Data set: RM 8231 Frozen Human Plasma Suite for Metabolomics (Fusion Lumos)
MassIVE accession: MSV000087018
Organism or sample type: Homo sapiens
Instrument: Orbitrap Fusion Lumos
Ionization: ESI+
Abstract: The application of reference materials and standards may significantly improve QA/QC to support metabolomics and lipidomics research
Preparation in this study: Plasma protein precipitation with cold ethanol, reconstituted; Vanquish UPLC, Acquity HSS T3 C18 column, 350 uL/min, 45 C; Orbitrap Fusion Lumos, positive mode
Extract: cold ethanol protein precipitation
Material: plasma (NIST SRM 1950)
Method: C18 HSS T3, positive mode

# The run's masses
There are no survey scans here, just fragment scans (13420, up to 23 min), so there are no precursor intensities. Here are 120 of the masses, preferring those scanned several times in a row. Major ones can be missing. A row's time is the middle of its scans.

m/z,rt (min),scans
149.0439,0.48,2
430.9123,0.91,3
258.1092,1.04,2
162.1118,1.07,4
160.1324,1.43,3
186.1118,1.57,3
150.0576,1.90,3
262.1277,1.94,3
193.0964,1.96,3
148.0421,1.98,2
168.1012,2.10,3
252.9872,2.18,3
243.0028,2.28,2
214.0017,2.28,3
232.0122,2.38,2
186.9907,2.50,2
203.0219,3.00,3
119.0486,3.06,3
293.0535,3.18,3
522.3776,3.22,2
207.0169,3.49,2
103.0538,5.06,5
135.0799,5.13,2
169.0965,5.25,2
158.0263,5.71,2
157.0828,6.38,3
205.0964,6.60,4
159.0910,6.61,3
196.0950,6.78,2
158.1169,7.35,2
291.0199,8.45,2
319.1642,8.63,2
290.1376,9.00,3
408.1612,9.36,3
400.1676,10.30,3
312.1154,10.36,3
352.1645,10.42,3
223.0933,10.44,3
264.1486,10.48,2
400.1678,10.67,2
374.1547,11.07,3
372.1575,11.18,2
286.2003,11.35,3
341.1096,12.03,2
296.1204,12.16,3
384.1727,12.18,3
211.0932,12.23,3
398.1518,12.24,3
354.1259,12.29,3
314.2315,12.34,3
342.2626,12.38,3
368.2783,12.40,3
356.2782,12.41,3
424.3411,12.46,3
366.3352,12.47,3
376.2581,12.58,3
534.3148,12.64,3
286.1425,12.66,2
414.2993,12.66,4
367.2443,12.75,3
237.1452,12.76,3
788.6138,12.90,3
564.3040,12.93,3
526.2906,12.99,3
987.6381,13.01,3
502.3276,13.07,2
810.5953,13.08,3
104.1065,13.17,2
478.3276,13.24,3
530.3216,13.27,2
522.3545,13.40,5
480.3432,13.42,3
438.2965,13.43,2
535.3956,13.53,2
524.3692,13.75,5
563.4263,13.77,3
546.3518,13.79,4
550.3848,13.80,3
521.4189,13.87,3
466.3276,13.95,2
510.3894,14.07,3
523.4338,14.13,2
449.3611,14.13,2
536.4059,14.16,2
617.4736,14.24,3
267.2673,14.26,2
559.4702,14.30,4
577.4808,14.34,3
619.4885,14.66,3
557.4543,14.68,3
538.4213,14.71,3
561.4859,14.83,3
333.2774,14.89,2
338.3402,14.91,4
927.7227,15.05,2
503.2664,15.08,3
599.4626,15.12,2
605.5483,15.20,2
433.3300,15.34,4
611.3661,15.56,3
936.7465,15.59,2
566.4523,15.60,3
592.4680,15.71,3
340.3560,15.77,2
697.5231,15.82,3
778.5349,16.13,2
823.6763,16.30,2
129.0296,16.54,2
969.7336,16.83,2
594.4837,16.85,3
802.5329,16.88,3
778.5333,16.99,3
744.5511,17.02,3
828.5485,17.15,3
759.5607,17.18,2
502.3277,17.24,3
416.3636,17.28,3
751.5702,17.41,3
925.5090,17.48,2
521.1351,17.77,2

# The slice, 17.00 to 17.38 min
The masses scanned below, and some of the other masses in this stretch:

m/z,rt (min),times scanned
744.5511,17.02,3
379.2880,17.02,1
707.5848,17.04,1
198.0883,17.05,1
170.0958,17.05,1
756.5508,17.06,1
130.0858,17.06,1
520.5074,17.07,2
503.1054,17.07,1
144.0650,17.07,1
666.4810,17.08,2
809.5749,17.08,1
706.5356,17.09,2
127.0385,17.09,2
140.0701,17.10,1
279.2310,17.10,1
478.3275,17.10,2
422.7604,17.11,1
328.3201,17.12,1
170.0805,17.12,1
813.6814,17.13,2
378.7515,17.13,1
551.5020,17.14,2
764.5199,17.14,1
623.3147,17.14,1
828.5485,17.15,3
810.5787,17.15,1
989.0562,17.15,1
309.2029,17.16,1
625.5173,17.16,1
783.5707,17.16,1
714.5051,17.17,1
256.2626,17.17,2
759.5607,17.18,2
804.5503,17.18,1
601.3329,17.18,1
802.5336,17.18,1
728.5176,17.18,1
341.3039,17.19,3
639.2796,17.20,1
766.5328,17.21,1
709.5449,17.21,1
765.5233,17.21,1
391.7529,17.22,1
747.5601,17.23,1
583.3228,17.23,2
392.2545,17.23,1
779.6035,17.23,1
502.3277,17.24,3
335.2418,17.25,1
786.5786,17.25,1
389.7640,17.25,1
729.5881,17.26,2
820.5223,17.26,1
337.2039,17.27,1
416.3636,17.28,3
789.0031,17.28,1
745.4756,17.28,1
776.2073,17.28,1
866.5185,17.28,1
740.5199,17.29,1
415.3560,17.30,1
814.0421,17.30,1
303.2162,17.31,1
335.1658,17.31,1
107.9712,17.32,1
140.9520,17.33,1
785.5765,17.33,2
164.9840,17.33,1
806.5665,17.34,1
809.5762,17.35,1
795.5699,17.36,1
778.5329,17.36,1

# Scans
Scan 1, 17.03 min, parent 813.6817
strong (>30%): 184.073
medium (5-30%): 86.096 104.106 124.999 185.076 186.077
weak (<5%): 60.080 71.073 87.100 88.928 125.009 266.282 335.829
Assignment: SM 42:2;O2, C47H93N2O6P, [M+H]+; sphingomyelin by its class-specific fragments. Sum composition; the individual chains are not resolved.
Peak formulas, by exact mass:
86.096 C5H12N+
104.106 C5H14NO+
124.999 C2H6O4P+
184.073 C5H15NO4P+

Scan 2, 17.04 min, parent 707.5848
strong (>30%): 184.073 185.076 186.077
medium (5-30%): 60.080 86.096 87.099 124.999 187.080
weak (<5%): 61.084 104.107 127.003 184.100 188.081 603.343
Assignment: Fragments with one fitting formula: 86.096 C5H12N+, 60.080 C3H10N+.

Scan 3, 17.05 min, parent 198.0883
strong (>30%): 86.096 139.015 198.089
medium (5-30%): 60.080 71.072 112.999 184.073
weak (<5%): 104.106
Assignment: Ion formula C6H17NO4P+; adduct and structure open.
Peak formulas, by exact mass:
60.080 C3H10N+
86.096 C5H12N+
112.999 CH6O4P+
139.015 C3H8O4P+
184.073 C5H15NO4P+
198.089 C6H17NO4P+ precursor

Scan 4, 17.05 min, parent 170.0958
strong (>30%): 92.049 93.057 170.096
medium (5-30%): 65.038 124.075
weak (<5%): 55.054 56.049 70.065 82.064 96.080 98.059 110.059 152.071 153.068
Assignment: Ion formula C12H12N+; adduct and structure open.
Peak formulas, by exact mass:
55.054 C4H7+
56.049 C3H6N+
65.038 C5H5+
70.065 C4H8N+
92.049 C6H6N+
93.057 C6H7N+•
153.068 C12H9+
170.096 C12H12N+ precursor

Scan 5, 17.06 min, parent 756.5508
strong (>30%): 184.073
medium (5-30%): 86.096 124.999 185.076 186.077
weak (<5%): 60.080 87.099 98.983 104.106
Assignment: Level 3: PC 34:3 | C42H78NO8P | [M+H]+.
Peak formulas, by exact mass:
86.096 C5H12N+
124.999 C2H6O4P+
184.073 C5H15NO4P+

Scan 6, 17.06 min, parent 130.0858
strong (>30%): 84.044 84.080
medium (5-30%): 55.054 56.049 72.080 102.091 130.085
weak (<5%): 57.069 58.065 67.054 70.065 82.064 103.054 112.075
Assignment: Ion formula C6H12NO2+; adduct and structure open.
Peak formulas, by exact mass:
55.054 C4H7+
56.049 C3H6N+
72.080 C4H10N+
82.064 C5H8N+
84.044 C4H6NO+
84.080 C5H10N+
102.091 C5H12NO+
130.085 C6H12NO2+ precursor

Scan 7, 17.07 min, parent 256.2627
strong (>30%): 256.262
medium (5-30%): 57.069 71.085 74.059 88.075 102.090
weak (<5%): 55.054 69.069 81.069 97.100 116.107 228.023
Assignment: [M+H]+, C16H33NO, CCCCCCCCCCCCCCCC(N)=O, Palmitamide [level 2] Shorthand FA 16:0 amide. Branching and double-bond position are not determined by this spectrum.
Peak formulas, by exact mass:
55.054 C4H7+
57.069 C4H9+
69.069 C5H9+
71.085 C5H11+
74.059 C3H8NO+
81.069 C6H9+
88.075 C4H10NO+
97.100 C7H13+
102.090 C5H12NO+
116.107 C6H14NO+
256.262 C16H34NO+ precursor

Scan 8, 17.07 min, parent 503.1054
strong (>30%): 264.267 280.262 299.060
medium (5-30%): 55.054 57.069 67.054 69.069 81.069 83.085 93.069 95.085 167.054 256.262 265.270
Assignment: Reads as siloxane background ion. This scan alone may not settle the call.

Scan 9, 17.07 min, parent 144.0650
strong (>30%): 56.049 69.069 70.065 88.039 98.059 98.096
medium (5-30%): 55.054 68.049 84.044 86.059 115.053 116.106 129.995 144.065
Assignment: Ion formula C6H10NO3+; adduct and structure open.
Peak formulas, by exact mass:
55.054 C4H7+
56.049 C3H6N+
68.049 C4H6N+
69.069 C5H9+
70.065 C4H8N+
84.044 C4H6NO+
86.059 C4H8NO+
88.039 C3H6NO2+
98.059 C5H8NO+
144.065 C6H10NO3+ precursor

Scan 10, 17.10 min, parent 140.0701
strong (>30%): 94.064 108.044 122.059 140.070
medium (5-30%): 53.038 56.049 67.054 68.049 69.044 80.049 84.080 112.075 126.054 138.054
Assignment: Ion formula C7H10NO2+; adduct and structure open.
Peak formulas, by exact mass:
53.038 C4H5+
56.049 C3H6N+
67.054 C5H7+
68.049 C4H6N+
80.049 C5H6N+
84.080 C5H10N+
94.064 C6H8N+
108.044 C6H6NO+
112.075 C6H10NO+
122.059 C7H8NO+
126.054 C6H8NO2+
140.070 C7H10NO2+ precursor
Possible structures (probability):
7% deferiprone, Cc1c(O)c(=O)ccn1C as [M+H]+
6% 5-(hydroxymethyl)-1-methylpyrrole-2-carbaldehyde, Cn1c(C=O)ccc1CO as [M+H]+
3% 1,4-dimethylpyridin-1-ium-2,3-diol, Cc1cc[n+](C)c(O)c1O as [M+H]+
84% not listed

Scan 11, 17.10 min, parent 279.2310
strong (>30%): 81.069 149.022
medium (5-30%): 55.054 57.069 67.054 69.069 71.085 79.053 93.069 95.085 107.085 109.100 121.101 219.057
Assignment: Ion formula C18H31O2+; adduct and structure open. Class: Fatty Acyls.
Peak formulas, by exact mass:
55.054 C4H7+
57.069 C4H9+
67.054 C5H7+
69.069 C5H9+
71.085 C5H11+
79.053 C6H7+
81.069 C6H9+
93.069 C7H9+
95.085 C7H11+
107.085 C8H11+
109.100 C8H13+
121.101 C9H13+

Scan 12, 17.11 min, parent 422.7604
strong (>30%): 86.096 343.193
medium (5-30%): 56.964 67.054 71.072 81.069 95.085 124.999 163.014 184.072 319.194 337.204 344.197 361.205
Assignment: Fragments with one fitting formula: 95.085 C7H11+, 86.096 C5H12N+, 81.069 C6H9+, 67.054 C5H7+.

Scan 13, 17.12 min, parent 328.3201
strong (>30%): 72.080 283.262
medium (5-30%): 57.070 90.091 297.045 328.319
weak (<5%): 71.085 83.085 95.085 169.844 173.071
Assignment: Ion C20H42NO2+, likely [M+H]+ of C20H41NO2; structure open.
Peak formulas, by exact mass:
57.070 C4H9+
72.080 C4H10N+
83.085 C6H11+
90.091 C4H12NO+
283.262 C18H35O2+
328.319 C20H42NO2+ precursor
Possible structures for C20H41NO2 [M+H]+ (probability):
16% 2-(dimethylamino)ethyl hexadecanoate, CCCCCCCCCCCCCCCC(=O)OCCN(C)C
9% 1-(dimethylamino)ethyl hexadecanoate, CCCCCCCCCCCCCCCC(=O)OC(C)N(C)C
75% not listed

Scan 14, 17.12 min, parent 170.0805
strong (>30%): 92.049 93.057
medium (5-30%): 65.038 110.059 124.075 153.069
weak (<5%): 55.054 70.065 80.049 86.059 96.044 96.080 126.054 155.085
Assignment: Ion C8H12NO3+, likely [M+H]+ of C8H11NO3; structure open.
Peak formulas, by exact mass:
65.038 C5H5+
70.065 C4H8N+
92.049 C6H6N+
93.057 C6H7N+•
96.080 C6H10N+
110.059 C6H8NO+
124.075 C7H10NO+
Possible structures for C8H11NO3 [M+H]+ (probability):
9% pyridoxine, Cc1ncc(CO)c(CO)c1O
6% 2-hydroxy-1-[1-(2-hydroxyethyl)pyrrol-2-yl]ethanone, O=C(CO)c1cccn1CCO
4% 7-(hydroxymethyl)-2,3-dihydro-1H-pyrrolizine-1,2-diol, OCc1ccn2c1C(O)C(O)C2
81% not listed

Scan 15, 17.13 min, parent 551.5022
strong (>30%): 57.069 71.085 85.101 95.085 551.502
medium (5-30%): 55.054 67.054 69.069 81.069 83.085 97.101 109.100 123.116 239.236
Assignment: Ion formula C35H67O4+; adduct and structure open.
Peak formulas, by exact mass:
55.054 C4H7+
57.069 C4H9+
67.054 C5H7+
69.069 C5H9+
71.085 C5H11+
81.069 C6H9+
83.085 C6H11+
85.101 C6H13+
95.085 C7H11+
97.101 C7H13+
109.100 C8H13+
123.116 C9H15+
239.236 C16H31O+
551.502 C35H67O4+ precursor

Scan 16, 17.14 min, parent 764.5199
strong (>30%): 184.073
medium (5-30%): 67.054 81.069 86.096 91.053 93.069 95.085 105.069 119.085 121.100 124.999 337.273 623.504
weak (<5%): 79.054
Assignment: Ion formula C43H75NO8P+; adduct and structure open. Class: Glycerophospholipids.
Peak formulas, by exact mass:
67.054 C5H7+
79.054 C6H7+
81.069 C6H9+
86.096 C5H12N+
91.053 C7H7+
93.069 C7H9+
95.085 C7H11+
105.069 C8H9+
119.085 C9H11+
121.100 C9H13+
124.999 C2H6O4P+
184.073 C5H15NO4P+
337.273 C24H35N+•

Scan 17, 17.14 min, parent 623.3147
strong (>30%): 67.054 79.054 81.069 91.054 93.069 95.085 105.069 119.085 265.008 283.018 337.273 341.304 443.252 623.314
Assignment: Probably LPI 18:0, C27H53O12P, as [M+Na]+.
Peak formulas, by exact mass:
67.054 C5H7+
79.054 C6H7+
81.069 C6H9+
91.054 C7H7+
93.069 C7H9+
95.085 C7H11+
105.069 C8H9+
119.085 C9H11+
265.008 C6H11NaO8P+
283.018 C6H13NaO9P+
337.273 C21H37O3+
443.252 C21H41NaO6P+
623.314 C27H53NaO12P+ precursor

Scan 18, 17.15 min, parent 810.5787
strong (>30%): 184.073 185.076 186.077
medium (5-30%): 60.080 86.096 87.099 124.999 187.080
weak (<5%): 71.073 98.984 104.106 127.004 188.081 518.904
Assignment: Fragments with one fitting formula: 86.096 C5H12N+, 60.080 C3H10N+.

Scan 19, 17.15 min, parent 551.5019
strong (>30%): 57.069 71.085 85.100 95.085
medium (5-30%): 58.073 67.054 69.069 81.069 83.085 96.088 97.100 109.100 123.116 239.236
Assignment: Ion formula C35H67O4+; adduct and structure open.
Peak formulas, by exact mass:
57.069 C4H9+
67.054 C5H7+
69.069 C5H9+
71.085 C5H11+
81.069 C6H9+
83.085 C6H11+
85.100 C6H13+
95.085 C7H11+
97.100 C7H13+
109.100 C8H13+
123.116 C9H15+
239.236 C16H31O+

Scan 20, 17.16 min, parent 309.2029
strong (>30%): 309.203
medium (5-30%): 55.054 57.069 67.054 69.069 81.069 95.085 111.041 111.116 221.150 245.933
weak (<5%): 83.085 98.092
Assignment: Ion C16H30NaO4+, likely [M+Na]+ of C16H30O4; structure open.
Peak formulas, by exact mass:
55.054 C4H7+
57.069 C4H9+
67.054 C5H7+
69.069 C5H9+
81.069 C6H9+
83.085 C6H11+
95.085 C7H11+
111.041 C4H8NaO2+
111.116 C8H15+
221.150 C12H22NaO2+
309.203 C16H30NaO4+ precursor

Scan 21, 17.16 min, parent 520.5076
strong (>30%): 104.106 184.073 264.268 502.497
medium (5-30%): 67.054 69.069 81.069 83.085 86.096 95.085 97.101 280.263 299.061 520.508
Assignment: ceramide; Cer 18:1;O2/16:0; C34H67NO3; [M+H-H2O]+. Double-bond positions are not determined.
Peak formulas, by exact mass:
67.054 C5H7+
69.069 C5H9+
81.069 C6H9+
83.085 C6H11+
95.085 C7H11+
97.101 C7H13+
520.508 C34H66NO2+ precursor

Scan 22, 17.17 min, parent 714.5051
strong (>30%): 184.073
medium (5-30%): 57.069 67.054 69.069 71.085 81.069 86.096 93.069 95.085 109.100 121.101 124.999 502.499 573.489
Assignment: Ion formula C39H73NO8P+; adduct and structure open.
Peak formulas, by exact mass:
57.069 C4H9+
67.054 C5H7+
69.069 C5H9+
71.085 C5H11+
81.069 C6H9+
86.096 C5H12N+
93.069 C7H9+
95.085 C7H11+
109.100 C8H13+
121.101 C9H13+
124.999 C2H6O4P+
184.073 C5H15NO4P+

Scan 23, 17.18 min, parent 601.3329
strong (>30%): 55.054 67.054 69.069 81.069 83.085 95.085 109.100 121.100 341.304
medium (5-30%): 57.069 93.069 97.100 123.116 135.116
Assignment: Appears at about the same time as scan 17, and together they fit one molecule, C27H53O12P, as [M+Na]+ there and [M+H]+ here. Probably LPI 18:0, C27H53O12P, as [M+H]+.
Peak formulas, by exact mass:
55.054 C4H7+
57.069 C4H9+
67.054 C5H7+
69.069 C5H9+
81.069 C6H9+
83.085 C6H11+
93.069 C7H9+
95.085 C7H11+
97.100 C7H13+
109.100 C8H13+
121.100 C9H13+
123.116 C9H15+
135.116 C10H15+

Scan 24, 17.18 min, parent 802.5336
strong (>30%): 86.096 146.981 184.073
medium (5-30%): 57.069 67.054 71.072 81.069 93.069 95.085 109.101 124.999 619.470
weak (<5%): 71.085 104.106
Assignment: Ion formula C44H78NNaO8P+; adduct and structure open.
Peak formulas, by exact mass:
57.069 C4H9+
67.054 C5H7+
71.085 C5H11+
81.069 C6H9+
86.096 C5H12N+
93.069 C7H9+
95.085 C7H11+
104.106 C5H14NO+
109.101 C8H13+
146.981 C2H5NaO4P+
619.470 C41H63O4+

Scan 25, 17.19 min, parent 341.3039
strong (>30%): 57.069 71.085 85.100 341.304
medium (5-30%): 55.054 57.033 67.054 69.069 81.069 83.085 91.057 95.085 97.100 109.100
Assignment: Ion formula C21H41O3+; adduct and structure open. Class: Glycerolipids.
Peak formulas, by exact mass:
55.054 C4H7+
57.033 C3H5O+
57.069 C4H9+
67.054 C5H7+
69.069 C5H9+
71.085 C5H11+
81.069 C6H9+
83.085 C6H11+
85.100 C6H13+
95.085 C7H11+
97.100 C7H13+
109.100 C8H13+
341.304 C21H41O3+ precursor

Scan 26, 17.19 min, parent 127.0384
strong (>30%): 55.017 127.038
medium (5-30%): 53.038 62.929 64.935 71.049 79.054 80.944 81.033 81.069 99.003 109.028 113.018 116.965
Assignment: Ion formula C6H7O3+; adduct and structure open.
Peak formulas, by exact mass:
53.038 C4H5+
55.017 C3H3O+
71.049 C4H7O+
81.033 C5H5O+
109.028 C6H5O2+
127.038 C6H7O3+ precursor

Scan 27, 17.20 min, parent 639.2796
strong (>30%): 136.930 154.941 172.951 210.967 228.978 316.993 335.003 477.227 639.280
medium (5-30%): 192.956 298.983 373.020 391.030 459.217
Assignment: Losses from the precursor: C6H10O5 to 477.227, C6H12O6 to 459.217.

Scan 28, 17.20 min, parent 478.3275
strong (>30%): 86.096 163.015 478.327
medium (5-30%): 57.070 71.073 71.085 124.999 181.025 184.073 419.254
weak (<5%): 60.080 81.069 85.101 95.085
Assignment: [M+H-H2O]+ of LPC 16:0, C24H50NO7P.
Peak formulas, by exact mass:
57.070 C4H9+
71.085 C5H11+
85.101 C6H13+
86.096 C5H12N+
95.085 C7H11+
124.999 C2H6O4P+
163.015 C5H8O4P+
181.025 C5H10O5P+
184.073 C5H15NO4P+
419.254 C21H40O6P+
478.327 C24H49NO6P+ precursor

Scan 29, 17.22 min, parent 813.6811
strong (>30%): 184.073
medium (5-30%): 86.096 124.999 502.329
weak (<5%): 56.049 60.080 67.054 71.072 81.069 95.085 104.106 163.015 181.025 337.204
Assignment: SM 42:2;O2, C47H93N2O6P, [M+H]+; sphingomyelin by its class-specific fragments.
Peak formulas, by exact mass:
86.096 C5H12N+
104.106 C5H14NO+
124.999 C2H6O4P+
184.073 C5H15NO4P+

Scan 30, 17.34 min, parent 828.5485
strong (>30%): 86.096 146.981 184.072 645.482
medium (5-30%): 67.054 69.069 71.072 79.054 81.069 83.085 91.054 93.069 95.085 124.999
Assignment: Ion C46H80NNaO8P+, likely [M+Na]+ of C46H80NO8P; structure open.
Peak formulas, by exact mass:
67.054 C5H7+
69.069 C5H9+
79.054 C6H7+
81.069 C6H9+
83.085 C6H11+
86.096 C5H12N+
91.054 C7H7+
93.069 C7H9+
95.085 C7H11+
146.981 C2H5NaO4P+

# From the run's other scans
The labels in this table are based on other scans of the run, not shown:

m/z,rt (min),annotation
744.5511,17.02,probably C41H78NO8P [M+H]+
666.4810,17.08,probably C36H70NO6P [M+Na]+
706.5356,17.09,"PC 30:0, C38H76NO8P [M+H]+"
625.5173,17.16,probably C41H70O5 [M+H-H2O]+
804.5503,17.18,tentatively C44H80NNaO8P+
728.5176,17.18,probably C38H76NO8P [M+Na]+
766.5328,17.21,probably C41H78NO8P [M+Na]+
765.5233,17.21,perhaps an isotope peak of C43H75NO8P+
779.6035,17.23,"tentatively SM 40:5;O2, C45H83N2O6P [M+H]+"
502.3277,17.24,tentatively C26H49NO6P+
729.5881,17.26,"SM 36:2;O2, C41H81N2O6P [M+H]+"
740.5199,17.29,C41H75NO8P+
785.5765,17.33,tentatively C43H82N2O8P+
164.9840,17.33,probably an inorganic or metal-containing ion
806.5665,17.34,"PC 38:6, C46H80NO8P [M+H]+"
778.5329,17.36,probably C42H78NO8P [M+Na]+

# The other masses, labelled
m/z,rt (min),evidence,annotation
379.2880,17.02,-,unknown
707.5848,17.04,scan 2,unknown
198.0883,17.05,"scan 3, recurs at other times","C6H17NO4P+ (perhaps background, or a peak's tail)"
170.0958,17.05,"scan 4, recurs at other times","C12H12N+ (perhaps background, or a peak's tail)"
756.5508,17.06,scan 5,"PC 34:3, C42H78NO8P [M+H]+"
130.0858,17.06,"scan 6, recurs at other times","C6H12NO2+ (perhaps background, or a peak's tail)"
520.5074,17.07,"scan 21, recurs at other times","Cer 18:1;O2/16:0, C34H67NO3 [M+H-H2O]+ (perhaps background, or a peak's tail)"
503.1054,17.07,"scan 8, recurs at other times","probably a siloxane background ion (perhaps background, or a peak's tail)"
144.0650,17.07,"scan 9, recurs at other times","C6H10NO3+ (perhaps background, or a peak's tail)"
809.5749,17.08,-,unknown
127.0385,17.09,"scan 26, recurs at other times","C6H7O3+ (perhaps background, or a peak's tail)"
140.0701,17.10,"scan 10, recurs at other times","C7H10NO2+ (perhaps background, or a peak's tail)"
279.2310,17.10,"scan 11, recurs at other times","C18H31O2+ (perhaps background, or a peak's tail)"
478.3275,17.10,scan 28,"LPC 16:0, C24H50NO7P [M+H-H2O]+"
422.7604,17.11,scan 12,unknown
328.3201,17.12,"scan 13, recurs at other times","probably C20H41NO2 [M+H]+ (perhaps background, or a peak's tail)"
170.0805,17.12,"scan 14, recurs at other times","probably C8H11NO3 [M+H]+ (perhaps background, or a peak's tail)"
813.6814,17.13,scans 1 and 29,"SM 42:2;O2, C47H93N2O6P [M+H]+"
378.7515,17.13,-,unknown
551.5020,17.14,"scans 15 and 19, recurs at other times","C35H67O4+ (perhaps background, or a peak's tail)"
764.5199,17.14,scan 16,C43H75NO8P+
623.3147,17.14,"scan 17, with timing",probably [M+Na]+ of the molecule that gives 601.3329 (likely LPI 18:0)
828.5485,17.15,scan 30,probably C46H80NO8P [M+Na]+
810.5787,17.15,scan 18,unknown
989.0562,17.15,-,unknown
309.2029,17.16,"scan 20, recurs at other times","probably C16H30O4 [M+Na]+ (perhaps background, or a peak's tail)"
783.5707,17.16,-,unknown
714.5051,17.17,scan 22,C39H73NO8P+
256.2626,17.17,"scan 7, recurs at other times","putatively Palmitamide or an isomer, C16H33NO [M+H]+, usually a lab contaminant (perhaps background, or a peak's tail)"
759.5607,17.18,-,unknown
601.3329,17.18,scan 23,"likely LPI 18:0, C27H53O12P [M+H]+"
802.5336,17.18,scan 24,C44H78NNaO8P+
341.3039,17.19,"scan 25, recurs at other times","C21H41O3+ (perhaps background, or a peak's tail)"
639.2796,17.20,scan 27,unknown
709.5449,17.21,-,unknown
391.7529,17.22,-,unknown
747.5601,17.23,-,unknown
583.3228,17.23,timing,probably [M+H-H2O]+ of the molecule that gives 601.3329 (likely LPI 18:0)
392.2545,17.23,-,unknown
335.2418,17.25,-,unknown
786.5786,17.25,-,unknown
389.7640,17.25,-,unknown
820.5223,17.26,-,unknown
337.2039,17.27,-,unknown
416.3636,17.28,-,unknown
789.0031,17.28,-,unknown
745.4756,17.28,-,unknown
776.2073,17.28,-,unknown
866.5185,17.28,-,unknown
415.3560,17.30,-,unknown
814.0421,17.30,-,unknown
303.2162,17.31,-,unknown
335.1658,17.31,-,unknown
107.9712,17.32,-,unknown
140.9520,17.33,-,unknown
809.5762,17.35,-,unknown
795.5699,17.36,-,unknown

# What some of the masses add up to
- At 17.18 min, 3 masses probably come from one molecule, likely LPI 18:0 (C27H53O12P): 601.3329 [M+H]+, 623.3147 [M+Na]+ and 583.3228 [M+H-H2O]+.